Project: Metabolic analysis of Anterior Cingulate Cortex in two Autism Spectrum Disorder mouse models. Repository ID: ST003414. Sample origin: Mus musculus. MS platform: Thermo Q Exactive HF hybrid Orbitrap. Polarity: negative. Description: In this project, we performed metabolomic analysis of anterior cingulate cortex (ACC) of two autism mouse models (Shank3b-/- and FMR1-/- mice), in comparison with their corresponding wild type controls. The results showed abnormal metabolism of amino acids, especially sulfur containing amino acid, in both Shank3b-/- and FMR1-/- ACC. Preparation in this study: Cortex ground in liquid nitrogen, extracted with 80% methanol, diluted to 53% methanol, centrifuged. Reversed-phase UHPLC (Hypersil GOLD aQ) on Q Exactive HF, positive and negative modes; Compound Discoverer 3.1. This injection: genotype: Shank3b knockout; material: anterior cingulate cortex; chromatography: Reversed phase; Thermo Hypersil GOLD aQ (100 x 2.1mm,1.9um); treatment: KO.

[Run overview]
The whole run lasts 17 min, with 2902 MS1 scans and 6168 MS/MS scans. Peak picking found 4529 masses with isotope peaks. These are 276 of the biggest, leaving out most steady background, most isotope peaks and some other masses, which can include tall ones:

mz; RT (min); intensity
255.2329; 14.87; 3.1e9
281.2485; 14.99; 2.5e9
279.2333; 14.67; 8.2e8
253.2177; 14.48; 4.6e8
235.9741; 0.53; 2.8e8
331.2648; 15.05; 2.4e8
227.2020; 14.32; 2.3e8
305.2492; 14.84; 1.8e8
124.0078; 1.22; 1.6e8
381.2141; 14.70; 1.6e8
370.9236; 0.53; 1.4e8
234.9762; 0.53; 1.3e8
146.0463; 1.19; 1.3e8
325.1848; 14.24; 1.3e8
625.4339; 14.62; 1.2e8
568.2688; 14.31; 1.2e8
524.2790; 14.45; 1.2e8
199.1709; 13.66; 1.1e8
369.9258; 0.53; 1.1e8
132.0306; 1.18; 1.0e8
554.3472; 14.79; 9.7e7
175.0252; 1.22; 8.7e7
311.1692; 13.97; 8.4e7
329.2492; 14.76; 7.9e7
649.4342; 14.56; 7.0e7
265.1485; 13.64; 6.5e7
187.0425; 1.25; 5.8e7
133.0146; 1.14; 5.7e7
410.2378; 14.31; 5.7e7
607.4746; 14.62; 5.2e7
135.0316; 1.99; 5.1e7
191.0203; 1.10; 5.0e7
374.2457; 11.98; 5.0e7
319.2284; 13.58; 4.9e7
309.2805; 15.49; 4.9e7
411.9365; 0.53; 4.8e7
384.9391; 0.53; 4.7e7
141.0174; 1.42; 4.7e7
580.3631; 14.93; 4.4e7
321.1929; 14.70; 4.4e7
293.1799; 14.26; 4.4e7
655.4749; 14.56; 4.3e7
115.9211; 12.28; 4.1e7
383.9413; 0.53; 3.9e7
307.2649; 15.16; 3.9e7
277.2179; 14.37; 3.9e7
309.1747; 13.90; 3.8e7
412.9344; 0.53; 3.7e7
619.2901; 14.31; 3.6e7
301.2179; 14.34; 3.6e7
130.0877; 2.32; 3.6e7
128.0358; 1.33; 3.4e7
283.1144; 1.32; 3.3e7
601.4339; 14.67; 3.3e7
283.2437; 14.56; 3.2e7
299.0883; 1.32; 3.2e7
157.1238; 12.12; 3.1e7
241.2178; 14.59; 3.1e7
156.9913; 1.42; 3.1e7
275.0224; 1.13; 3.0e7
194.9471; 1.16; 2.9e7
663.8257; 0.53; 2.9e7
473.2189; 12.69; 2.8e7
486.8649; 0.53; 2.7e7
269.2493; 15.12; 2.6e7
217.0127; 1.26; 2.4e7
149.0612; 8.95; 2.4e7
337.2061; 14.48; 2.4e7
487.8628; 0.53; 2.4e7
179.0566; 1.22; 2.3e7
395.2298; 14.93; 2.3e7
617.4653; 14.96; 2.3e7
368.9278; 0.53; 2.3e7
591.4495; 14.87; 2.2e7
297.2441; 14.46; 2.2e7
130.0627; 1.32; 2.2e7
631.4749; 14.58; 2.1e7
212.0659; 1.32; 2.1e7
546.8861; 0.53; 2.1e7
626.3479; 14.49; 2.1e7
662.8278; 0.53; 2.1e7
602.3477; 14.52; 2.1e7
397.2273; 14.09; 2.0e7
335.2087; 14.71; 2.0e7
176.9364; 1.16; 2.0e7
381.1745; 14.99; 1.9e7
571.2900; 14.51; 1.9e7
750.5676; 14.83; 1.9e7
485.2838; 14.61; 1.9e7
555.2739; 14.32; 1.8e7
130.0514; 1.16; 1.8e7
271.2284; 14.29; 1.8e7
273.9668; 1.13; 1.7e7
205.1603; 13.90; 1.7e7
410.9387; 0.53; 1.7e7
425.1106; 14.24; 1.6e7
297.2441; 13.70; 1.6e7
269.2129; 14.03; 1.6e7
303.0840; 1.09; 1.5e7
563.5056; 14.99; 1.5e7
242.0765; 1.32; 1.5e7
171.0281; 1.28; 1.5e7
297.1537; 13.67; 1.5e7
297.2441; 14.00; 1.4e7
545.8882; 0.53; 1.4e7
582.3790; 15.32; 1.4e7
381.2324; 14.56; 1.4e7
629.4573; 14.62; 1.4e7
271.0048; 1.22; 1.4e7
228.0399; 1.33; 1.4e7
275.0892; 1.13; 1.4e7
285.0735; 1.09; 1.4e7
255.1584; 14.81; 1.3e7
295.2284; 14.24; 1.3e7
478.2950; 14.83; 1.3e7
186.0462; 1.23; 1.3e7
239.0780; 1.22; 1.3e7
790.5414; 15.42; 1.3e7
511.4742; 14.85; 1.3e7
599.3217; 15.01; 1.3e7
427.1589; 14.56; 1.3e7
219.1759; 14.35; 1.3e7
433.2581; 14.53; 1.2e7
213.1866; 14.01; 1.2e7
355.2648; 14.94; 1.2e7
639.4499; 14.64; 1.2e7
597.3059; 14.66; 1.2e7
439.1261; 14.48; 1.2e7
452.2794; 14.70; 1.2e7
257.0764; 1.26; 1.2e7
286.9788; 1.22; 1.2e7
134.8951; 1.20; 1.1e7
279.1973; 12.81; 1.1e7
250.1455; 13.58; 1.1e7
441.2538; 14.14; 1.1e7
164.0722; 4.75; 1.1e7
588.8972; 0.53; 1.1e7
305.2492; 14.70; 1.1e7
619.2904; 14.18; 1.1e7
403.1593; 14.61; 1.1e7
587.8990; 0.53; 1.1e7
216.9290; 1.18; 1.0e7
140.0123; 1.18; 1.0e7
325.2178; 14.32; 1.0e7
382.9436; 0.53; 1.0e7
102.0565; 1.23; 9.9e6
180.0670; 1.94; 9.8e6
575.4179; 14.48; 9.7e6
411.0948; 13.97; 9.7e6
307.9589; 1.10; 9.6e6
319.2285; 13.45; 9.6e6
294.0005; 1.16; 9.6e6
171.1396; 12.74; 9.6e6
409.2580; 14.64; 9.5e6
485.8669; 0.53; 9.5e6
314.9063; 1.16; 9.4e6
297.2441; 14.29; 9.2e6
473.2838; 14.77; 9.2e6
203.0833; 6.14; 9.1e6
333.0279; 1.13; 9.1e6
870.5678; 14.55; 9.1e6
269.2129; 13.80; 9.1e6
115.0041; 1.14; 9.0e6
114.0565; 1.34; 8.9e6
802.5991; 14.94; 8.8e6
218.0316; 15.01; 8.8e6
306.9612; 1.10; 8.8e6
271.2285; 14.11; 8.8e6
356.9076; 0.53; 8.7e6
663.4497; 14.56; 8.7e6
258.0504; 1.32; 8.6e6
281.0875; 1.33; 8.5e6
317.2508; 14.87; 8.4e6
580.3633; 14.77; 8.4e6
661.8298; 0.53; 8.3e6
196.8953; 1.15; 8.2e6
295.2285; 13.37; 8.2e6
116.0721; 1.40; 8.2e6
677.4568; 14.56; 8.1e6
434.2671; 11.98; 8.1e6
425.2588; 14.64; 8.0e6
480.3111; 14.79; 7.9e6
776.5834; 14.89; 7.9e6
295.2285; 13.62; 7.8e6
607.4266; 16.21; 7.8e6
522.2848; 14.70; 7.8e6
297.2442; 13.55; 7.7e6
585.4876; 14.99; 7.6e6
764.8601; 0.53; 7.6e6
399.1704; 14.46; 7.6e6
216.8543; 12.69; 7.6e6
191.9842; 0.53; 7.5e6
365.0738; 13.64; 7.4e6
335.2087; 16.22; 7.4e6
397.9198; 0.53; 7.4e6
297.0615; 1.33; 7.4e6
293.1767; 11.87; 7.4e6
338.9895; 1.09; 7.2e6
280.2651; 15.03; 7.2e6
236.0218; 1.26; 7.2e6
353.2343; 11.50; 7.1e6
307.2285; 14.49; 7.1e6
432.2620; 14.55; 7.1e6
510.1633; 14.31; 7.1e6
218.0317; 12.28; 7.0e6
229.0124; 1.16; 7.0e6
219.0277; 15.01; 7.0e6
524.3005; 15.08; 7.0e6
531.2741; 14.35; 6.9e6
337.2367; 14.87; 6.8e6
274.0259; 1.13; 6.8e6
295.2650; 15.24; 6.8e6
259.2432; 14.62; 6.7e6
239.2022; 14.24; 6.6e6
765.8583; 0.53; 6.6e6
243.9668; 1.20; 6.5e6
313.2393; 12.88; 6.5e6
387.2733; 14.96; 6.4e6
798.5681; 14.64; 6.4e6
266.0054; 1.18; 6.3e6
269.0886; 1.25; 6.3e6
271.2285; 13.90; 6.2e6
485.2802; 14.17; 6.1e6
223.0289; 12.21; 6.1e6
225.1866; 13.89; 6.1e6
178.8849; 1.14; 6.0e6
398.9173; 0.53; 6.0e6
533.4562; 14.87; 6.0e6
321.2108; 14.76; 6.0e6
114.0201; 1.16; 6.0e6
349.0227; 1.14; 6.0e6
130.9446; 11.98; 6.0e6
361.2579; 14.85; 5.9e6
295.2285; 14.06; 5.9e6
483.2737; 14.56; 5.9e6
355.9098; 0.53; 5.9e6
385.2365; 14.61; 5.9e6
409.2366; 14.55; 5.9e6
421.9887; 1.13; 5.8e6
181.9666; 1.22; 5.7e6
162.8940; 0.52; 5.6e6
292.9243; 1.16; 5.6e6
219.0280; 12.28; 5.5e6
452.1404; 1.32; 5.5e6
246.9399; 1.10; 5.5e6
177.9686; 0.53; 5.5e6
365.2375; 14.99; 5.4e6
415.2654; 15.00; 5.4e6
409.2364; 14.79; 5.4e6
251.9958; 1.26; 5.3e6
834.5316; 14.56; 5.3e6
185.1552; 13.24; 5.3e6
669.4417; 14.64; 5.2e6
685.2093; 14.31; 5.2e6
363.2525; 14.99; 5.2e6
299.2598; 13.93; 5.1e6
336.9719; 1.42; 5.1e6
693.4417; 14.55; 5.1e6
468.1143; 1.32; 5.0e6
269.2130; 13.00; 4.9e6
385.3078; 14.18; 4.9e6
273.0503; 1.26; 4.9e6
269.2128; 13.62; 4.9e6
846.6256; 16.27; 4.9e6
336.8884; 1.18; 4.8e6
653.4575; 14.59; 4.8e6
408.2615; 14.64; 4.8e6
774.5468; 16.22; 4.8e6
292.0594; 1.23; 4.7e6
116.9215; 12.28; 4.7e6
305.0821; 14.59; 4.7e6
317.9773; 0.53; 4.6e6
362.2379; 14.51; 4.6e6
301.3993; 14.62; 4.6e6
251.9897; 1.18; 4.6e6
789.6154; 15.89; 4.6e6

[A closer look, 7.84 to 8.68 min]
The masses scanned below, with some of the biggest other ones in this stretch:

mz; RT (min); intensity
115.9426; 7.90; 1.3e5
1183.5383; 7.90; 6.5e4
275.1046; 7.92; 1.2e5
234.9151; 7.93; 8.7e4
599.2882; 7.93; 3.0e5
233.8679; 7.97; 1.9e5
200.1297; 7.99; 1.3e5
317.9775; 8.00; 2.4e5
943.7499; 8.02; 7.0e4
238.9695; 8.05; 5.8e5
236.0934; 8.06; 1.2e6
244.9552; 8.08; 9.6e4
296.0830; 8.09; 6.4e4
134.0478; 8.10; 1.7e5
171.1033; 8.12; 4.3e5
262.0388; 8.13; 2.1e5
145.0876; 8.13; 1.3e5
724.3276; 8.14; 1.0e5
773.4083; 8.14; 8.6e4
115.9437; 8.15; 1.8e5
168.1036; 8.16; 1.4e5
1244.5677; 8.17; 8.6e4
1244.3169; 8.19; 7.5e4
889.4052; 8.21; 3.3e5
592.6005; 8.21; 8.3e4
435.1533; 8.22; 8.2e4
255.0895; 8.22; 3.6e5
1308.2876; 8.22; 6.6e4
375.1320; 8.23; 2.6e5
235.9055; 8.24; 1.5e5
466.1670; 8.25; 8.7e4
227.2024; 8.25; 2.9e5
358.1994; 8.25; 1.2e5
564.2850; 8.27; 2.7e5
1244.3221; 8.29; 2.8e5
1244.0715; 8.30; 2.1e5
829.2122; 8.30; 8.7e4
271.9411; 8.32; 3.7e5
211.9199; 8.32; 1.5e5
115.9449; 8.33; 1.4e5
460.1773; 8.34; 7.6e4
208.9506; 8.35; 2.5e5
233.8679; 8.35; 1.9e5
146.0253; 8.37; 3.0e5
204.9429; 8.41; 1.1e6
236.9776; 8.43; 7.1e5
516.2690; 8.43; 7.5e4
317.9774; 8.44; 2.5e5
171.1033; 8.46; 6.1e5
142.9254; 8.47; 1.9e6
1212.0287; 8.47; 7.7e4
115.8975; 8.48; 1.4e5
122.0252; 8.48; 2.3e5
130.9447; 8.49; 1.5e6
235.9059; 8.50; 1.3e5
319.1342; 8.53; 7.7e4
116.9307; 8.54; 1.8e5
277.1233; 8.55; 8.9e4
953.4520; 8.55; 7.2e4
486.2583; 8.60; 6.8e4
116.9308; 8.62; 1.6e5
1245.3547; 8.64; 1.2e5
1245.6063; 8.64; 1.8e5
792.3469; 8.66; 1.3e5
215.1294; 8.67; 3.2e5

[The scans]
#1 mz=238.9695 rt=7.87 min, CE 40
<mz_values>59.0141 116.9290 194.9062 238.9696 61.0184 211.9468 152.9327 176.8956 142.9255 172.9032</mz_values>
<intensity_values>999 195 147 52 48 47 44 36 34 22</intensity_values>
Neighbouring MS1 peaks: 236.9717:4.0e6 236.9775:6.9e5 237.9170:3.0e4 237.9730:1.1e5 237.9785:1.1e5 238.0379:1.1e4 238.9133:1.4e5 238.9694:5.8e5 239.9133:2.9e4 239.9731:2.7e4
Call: Ranked ion formulas (unconfirmed): C6H7O6S2-, score 0.57. Top candidate: [M-H]- of C6H8O6S2. Assuming C6H7O6S2-: assigned ions: 152.9327 C2HO4S2-, 59.0141 C2H3O2-. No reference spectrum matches.

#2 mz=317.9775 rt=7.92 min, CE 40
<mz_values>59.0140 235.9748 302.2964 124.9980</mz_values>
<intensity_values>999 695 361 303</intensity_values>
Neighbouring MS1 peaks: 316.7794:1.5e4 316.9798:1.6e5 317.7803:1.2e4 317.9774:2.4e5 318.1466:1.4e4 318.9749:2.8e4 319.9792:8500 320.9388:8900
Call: Likely salt cluster ion: C6H11NO8PNaK-. This scan alone may not settle the call.

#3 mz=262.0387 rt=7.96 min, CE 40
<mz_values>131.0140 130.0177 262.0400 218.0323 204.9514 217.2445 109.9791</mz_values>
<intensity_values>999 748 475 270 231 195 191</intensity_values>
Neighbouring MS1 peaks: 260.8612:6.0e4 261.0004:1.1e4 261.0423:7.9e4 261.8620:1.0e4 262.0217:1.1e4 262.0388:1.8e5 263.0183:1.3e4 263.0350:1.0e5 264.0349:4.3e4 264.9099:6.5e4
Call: Reads as metal adduct ion.

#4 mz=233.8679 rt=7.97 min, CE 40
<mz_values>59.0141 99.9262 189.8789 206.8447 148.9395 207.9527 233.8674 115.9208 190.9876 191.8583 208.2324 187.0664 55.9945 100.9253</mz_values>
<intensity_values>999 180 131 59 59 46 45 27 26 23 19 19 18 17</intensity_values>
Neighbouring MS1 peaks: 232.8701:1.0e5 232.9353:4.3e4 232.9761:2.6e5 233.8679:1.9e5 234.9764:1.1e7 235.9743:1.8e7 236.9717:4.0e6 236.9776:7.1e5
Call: Reads as inorganic or metal-containing ion.

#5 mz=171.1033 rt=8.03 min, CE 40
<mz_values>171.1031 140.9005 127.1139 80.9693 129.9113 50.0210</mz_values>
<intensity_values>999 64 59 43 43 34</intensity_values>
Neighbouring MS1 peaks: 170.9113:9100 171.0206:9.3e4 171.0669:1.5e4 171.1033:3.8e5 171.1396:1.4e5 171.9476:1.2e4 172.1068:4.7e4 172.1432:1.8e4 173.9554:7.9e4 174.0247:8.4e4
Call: Best ion formula, uncertain: C9H15O3-.

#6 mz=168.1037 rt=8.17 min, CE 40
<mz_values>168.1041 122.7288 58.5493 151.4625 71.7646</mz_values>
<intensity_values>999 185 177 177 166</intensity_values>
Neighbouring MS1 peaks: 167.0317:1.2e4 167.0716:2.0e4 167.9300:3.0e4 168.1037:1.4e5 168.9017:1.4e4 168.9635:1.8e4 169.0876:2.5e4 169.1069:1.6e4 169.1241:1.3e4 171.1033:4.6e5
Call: Best ion formula, uncertain: C9H14NO2-. This scan alone may not settle the call.

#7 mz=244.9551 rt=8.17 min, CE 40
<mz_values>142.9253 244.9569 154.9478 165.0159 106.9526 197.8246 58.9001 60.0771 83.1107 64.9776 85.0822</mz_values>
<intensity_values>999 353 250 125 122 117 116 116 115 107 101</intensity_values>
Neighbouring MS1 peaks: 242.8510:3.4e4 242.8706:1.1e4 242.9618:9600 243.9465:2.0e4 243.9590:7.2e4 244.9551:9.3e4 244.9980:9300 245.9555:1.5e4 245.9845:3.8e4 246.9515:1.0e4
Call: Reads as inorganic or metal-containing ion. This scan alone may not settle the call.

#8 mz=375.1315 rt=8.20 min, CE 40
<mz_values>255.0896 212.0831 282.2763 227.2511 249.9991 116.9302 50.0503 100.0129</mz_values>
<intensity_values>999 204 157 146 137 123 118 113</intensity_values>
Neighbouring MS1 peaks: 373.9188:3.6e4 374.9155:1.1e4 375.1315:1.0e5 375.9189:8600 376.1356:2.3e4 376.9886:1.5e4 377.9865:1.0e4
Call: Tentatively Riboflavin, Cc1cc2nc3c(=O)[nH]c(=O)nc-3n(CC(O)C(O)C(O)CO)c2cc1C (C17H20N4O6, [M-H]-). Likely class: Pteridines and derivatives.
Assigned peaks:
  m/z 212.0831 C12H10N3O-
  m/z 255.0896 C13H11N4O2-
Candidates for C17H20N4O6 [M-H]-, with the chance of each:
  Riboflavin, Cc1cc2nc3c(=O)[nH]c(=O)nc-3n(CC(O)C(O)C(O)CO)c2cc1C, p=0.56
  Cc1cc2nc3[nH]c(=O)n(CC(O)C(O)C(O)CO)c(=O)c3nc2cc1C, p=0.07
  Cc1ccc2c(nc3c(=O)[nH]c(=O)nc-3n2CC(O)C(O)C(O)CO)c1C, p=0.06
  Cc1ccc2nc3c(=O)[nH]c(=O)nc-3n(CC(O)C(O)C(O)CO)c2c1C, p=0.04
  not listed, p=0.27

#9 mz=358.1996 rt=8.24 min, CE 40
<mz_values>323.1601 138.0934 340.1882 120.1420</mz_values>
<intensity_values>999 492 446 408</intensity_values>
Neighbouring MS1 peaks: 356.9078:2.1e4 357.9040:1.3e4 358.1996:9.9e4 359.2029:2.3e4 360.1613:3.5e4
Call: Best ion formula, uncertain: C16H28N3O6-. This scan alone may not settle the call.

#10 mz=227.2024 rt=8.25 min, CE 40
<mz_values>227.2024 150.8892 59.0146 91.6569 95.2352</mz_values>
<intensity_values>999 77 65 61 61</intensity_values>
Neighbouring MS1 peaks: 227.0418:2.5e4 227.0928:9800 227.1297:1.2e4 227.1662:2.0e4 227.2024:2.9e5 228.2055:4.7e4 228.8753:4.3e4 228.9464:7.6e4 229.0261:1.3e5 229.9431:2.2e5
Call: The ion is C14H27O2-. This scan alone may not settle the call.

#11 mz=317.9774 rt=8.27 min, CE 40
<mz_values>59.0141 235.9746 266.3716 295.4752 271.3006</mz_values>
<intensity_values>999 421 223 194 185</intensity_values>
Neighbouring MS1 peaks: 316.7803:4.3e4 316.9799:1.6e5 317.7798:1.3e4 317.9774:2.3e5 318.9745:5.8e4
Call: Likely salt cluster ion: C6H11NO8PNaK-. This scan alone may not settle the call.

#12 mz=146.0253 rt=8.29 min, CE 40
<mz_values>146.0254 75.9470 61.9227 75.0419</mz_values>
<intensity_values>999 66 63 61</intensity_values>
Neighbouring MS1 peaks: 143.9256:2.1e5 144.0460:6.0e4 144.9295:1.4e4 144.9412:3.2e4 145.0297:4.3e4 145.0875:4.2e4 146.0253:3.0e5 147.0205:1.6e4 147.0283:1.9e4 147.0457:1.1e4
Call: Best ion formula, uncertain: C8H4NO2-.

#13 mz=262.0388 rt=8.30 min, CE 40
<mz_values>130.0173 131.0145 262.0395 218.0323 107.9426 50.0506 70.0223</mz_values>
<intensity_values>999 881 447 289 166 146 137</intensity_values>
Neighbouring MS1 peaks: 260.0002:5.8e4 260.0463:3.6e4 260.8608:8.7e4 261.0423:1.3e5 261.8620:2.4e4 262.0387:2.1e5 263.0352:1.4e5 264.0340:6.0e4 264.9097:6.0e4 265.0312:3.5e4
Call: Reads as metal adduct ion.

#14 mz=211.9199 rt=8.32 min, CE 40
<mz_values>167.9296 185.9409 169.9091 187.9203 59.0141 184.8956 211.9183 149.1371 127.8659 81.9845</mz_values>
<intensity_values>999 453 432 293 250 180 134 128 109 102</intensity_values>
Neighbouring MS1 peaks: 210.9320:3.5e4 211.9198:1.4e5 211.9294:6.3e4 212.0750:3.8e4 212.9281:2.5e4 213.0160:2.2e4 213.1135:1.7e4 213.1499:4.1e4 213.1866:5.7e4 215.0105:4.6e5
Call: Reads as inorganic or metal-containing ion.

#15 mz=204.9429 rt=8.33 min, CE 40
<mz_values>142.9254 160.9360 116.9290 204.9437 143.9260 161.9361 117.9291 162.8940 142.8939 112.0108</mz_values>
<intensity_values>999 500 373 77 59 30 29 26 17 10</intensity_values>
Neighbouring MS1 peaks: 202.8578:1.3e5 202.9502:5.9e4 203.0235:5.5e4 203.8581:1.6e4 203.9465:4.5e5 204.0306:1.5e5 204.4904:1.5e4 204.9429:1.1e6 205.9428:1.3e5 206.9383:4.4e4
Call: Reads as inorganic or metal-containing ion.

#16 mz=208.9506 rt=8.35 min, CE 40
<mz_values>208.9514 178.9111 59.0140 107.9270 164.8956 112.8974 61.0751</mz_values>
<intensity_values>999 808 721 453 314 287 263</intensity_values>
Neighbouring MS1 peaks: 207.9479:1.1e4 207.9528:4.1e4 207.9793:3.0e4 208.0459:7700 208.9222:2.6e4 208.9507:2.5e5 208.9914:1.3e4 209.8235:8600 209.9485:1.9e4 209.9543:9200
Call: Reads as inorganic or metal-containing ion. This scan alone may not settle the call.

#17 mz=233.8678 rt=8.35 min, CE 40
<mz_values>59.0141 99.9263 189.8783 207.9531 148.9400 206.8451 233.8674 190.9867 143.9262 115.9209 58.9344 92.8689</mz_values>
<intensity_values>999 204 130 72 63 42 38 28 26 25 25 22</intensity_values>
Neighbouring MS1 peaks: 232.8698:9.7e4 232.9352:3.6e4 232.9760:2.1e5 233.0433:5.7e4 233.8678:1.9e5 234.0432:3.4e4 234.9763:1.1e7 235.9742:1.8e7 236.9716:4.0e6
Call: Reads as inorganic or metal-containing ion.

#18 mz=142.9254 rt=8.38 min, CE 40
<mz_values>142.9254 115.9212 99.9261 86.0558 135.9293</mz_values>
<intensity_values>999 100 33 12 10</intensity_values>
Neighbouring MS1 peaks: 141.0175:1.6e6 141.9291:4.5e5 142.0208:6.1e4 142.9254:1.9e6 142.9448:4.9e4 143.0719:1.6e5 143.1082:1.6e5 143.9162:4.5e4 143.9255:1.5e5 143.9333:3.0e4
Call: Best ion formula, uncertain: C3BrN2-. This scan alone may not settle the call.

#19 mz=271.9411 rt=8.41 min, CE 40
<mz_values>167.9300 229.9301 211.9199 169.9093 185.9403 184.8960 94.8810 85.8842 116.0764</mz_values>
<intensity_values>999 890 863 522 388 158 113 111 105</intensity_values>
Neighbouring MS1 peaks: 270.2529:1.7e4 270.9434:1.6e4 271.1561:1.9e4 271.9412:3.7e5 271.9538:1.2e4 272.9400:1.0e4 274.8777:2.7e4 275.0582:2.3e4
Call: Reads as inorganic or metal-containing ion.

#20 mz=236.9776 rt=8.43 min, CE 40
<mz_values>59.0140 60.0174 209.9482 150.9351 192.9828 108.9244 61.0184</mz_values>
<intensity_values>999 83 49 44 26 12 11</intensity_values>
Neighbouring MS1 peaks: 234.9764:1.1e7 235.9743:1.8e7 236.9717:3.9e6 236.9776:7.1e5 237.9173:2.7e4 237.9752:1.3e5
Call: Ranked ion formulas (unconfirmed): C7H10BrO4-, score 0.12. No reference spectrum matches. The spectrum may be mixed.

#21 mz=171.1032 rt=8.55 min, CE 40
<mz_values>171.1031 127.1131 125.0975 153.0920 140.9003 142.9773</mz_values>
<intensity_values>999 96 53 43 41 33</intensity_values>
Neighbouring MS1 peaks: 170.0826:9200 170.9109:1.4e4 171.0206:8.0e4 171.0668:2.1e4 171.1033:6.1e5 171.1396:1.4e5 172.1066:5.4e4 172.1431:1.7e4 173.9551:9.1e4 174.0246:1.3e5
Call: The ion is C9H15O3-.
Assigned peaks:
  m/z 125.0975 C8H13O- (loss of CH2O2)
  m/z 127.1131 C8H15O- (loss of CO2)
  m/z 153.0920 C9H13O2- (loss of H2O)
  m/z 171.1031 precursor

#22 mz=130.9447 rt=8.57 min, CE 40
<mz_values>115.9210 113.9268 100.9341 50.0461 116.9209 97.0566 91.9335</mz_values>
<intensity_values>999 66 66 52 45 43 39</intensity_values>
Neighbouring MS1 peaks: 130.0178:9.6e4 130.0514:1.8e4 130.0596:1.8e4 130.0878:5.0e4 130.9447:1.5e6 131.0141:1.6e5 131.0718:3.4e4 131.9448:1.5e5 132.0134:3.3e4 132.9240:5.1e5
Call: Reads as inorganic or metal-containing ion.

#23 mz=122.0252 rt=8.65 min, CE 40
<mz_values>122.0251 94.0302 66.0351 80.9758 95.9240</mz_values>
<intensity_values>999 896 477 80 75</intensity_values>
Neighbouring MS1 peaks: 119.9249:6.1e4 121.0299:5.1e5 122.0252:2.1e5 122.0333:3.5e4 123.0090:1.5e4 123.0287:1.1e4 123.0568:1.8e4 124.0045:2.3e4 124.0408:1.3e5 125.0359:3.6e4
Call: Likely formula C6H5NO2 ([M-H]-, ion C6H4NO2-).
Assigned peaks:
  m/z 66.0351 C4H4N- (loss of C2O2)
  m/z 94.0302 C5H4NO- (loss of CO)
  m/z 122.0251 precursor

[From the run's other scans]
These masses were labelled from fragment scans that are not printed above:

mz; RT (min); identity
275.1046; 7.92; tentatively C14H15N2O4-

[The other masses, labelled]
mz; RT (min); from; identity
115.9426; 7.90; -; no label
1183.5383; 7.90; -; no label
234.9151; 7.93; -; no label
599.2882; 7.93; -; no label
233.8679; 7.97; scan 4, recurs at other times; probably an inorganic or metal-containing ion (perhaps background, or a peak's tail)
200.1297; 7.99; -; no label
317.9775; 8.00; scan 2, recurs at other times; probably a salt cluster ion (perhaps background, or a peak's tail)
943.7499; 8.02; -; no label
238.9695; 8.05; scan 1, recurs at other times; no label (perhaps background, or a peak's tail)
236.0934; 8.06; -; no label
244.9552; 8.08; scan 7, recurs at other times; probably an inorganic or metal-containing ion (perhaps background, or a peak's tail)
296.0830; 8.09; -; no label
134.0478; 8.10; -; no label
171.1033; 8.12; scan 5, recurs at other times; tentatively C9H15O3- (perhaps background, or a peak's tail)
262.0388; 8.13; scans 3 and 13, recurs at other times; probably a metal adduct ion (perhaps background, or a peak's tail)
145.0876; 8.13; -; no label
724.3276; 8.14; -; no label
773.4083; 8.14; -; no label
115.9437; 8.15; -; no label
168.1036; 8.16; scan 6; tentatively C9H14NO2-
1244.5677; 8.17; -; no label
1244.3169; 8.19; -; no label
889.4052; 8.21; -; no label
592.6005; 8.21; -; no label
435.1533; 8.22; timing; probably [M+CH3COO]- of the molecule that gives 375.1320 (tentatively Riboflavin)
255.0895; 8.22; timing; probably an in-source fragment of the molecule that gives 375.1320 (tentatively Riboflavin)
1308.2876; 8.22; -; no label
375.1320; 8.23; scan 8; tentatively Riboflavin, C17H20N4O6 [M-H]-
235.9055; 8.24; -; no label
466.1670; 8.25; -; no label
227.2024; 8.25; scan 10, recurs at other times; probably C14H27O2- (perhaps background, or a peak's tail)
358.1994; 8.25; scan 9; tentatively C16H28N3O6-
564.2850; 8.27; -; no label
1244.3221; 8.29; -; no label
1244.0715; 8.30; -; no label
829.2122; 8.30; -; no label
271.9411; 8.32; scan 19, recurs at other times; probably an inorganic or metal-containing ion (perhaps background, or a peak's tail)
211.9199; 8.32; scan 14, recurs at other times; probably an inorganic or metal-containing ion (perhaps background, or a peak's tail)
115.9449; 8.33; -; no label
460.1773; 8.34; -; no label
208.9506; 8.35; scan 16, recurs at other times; probably an inorganic or metal-containing ion (perhaps background, or a peak's tail)
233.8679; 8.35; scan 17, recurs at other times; probably an inorganic or metal-containing ion (perhaps background, or a peak's tail)
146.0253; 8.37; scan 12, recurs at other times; tentatively C8H4NO2- (perhaps background, or a peak's tail)
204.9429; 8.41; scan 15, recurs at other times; probably an inorganic or metal-containing ion (perhaps background, or a peak's tail)
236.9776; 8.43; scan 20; no label
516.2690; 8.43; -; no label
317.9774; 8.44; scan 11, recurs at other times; probably a salt cluster ion (perhaps background, or a peak's tail)
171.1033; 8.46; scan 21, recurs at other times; C9H15O3- (perhaps background, or a peak's tail)
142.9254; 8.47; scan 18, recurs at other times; tentatively C3BrN2- (perhaps background, or a peak's tail)
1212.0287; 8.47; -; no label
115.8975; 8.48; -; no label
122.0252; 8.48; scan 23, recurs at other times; probably C6H5NO2 [M-H]- (perhaps background, or a peak's tail)
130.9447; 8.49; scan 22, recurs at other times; probably an inorganic or metal-containing ion (perhaps background, or a peak's tail)
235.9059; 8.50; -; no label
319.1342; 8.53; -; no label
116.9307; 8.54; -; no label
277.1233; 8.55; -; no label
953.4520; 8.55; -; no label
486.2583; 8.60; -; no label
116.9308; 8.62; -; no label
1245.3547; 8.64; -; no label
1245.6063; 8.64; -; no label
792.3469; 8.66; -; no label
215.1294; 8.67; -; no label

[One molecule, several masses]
- At 8.23 min, 3 masses probably come from one molecule, tentatively Riboflavin (C17H20N4O6): 375.1320 [M-H]-, 435.1533 [M+CH3COO]- and 255.0895 fragment.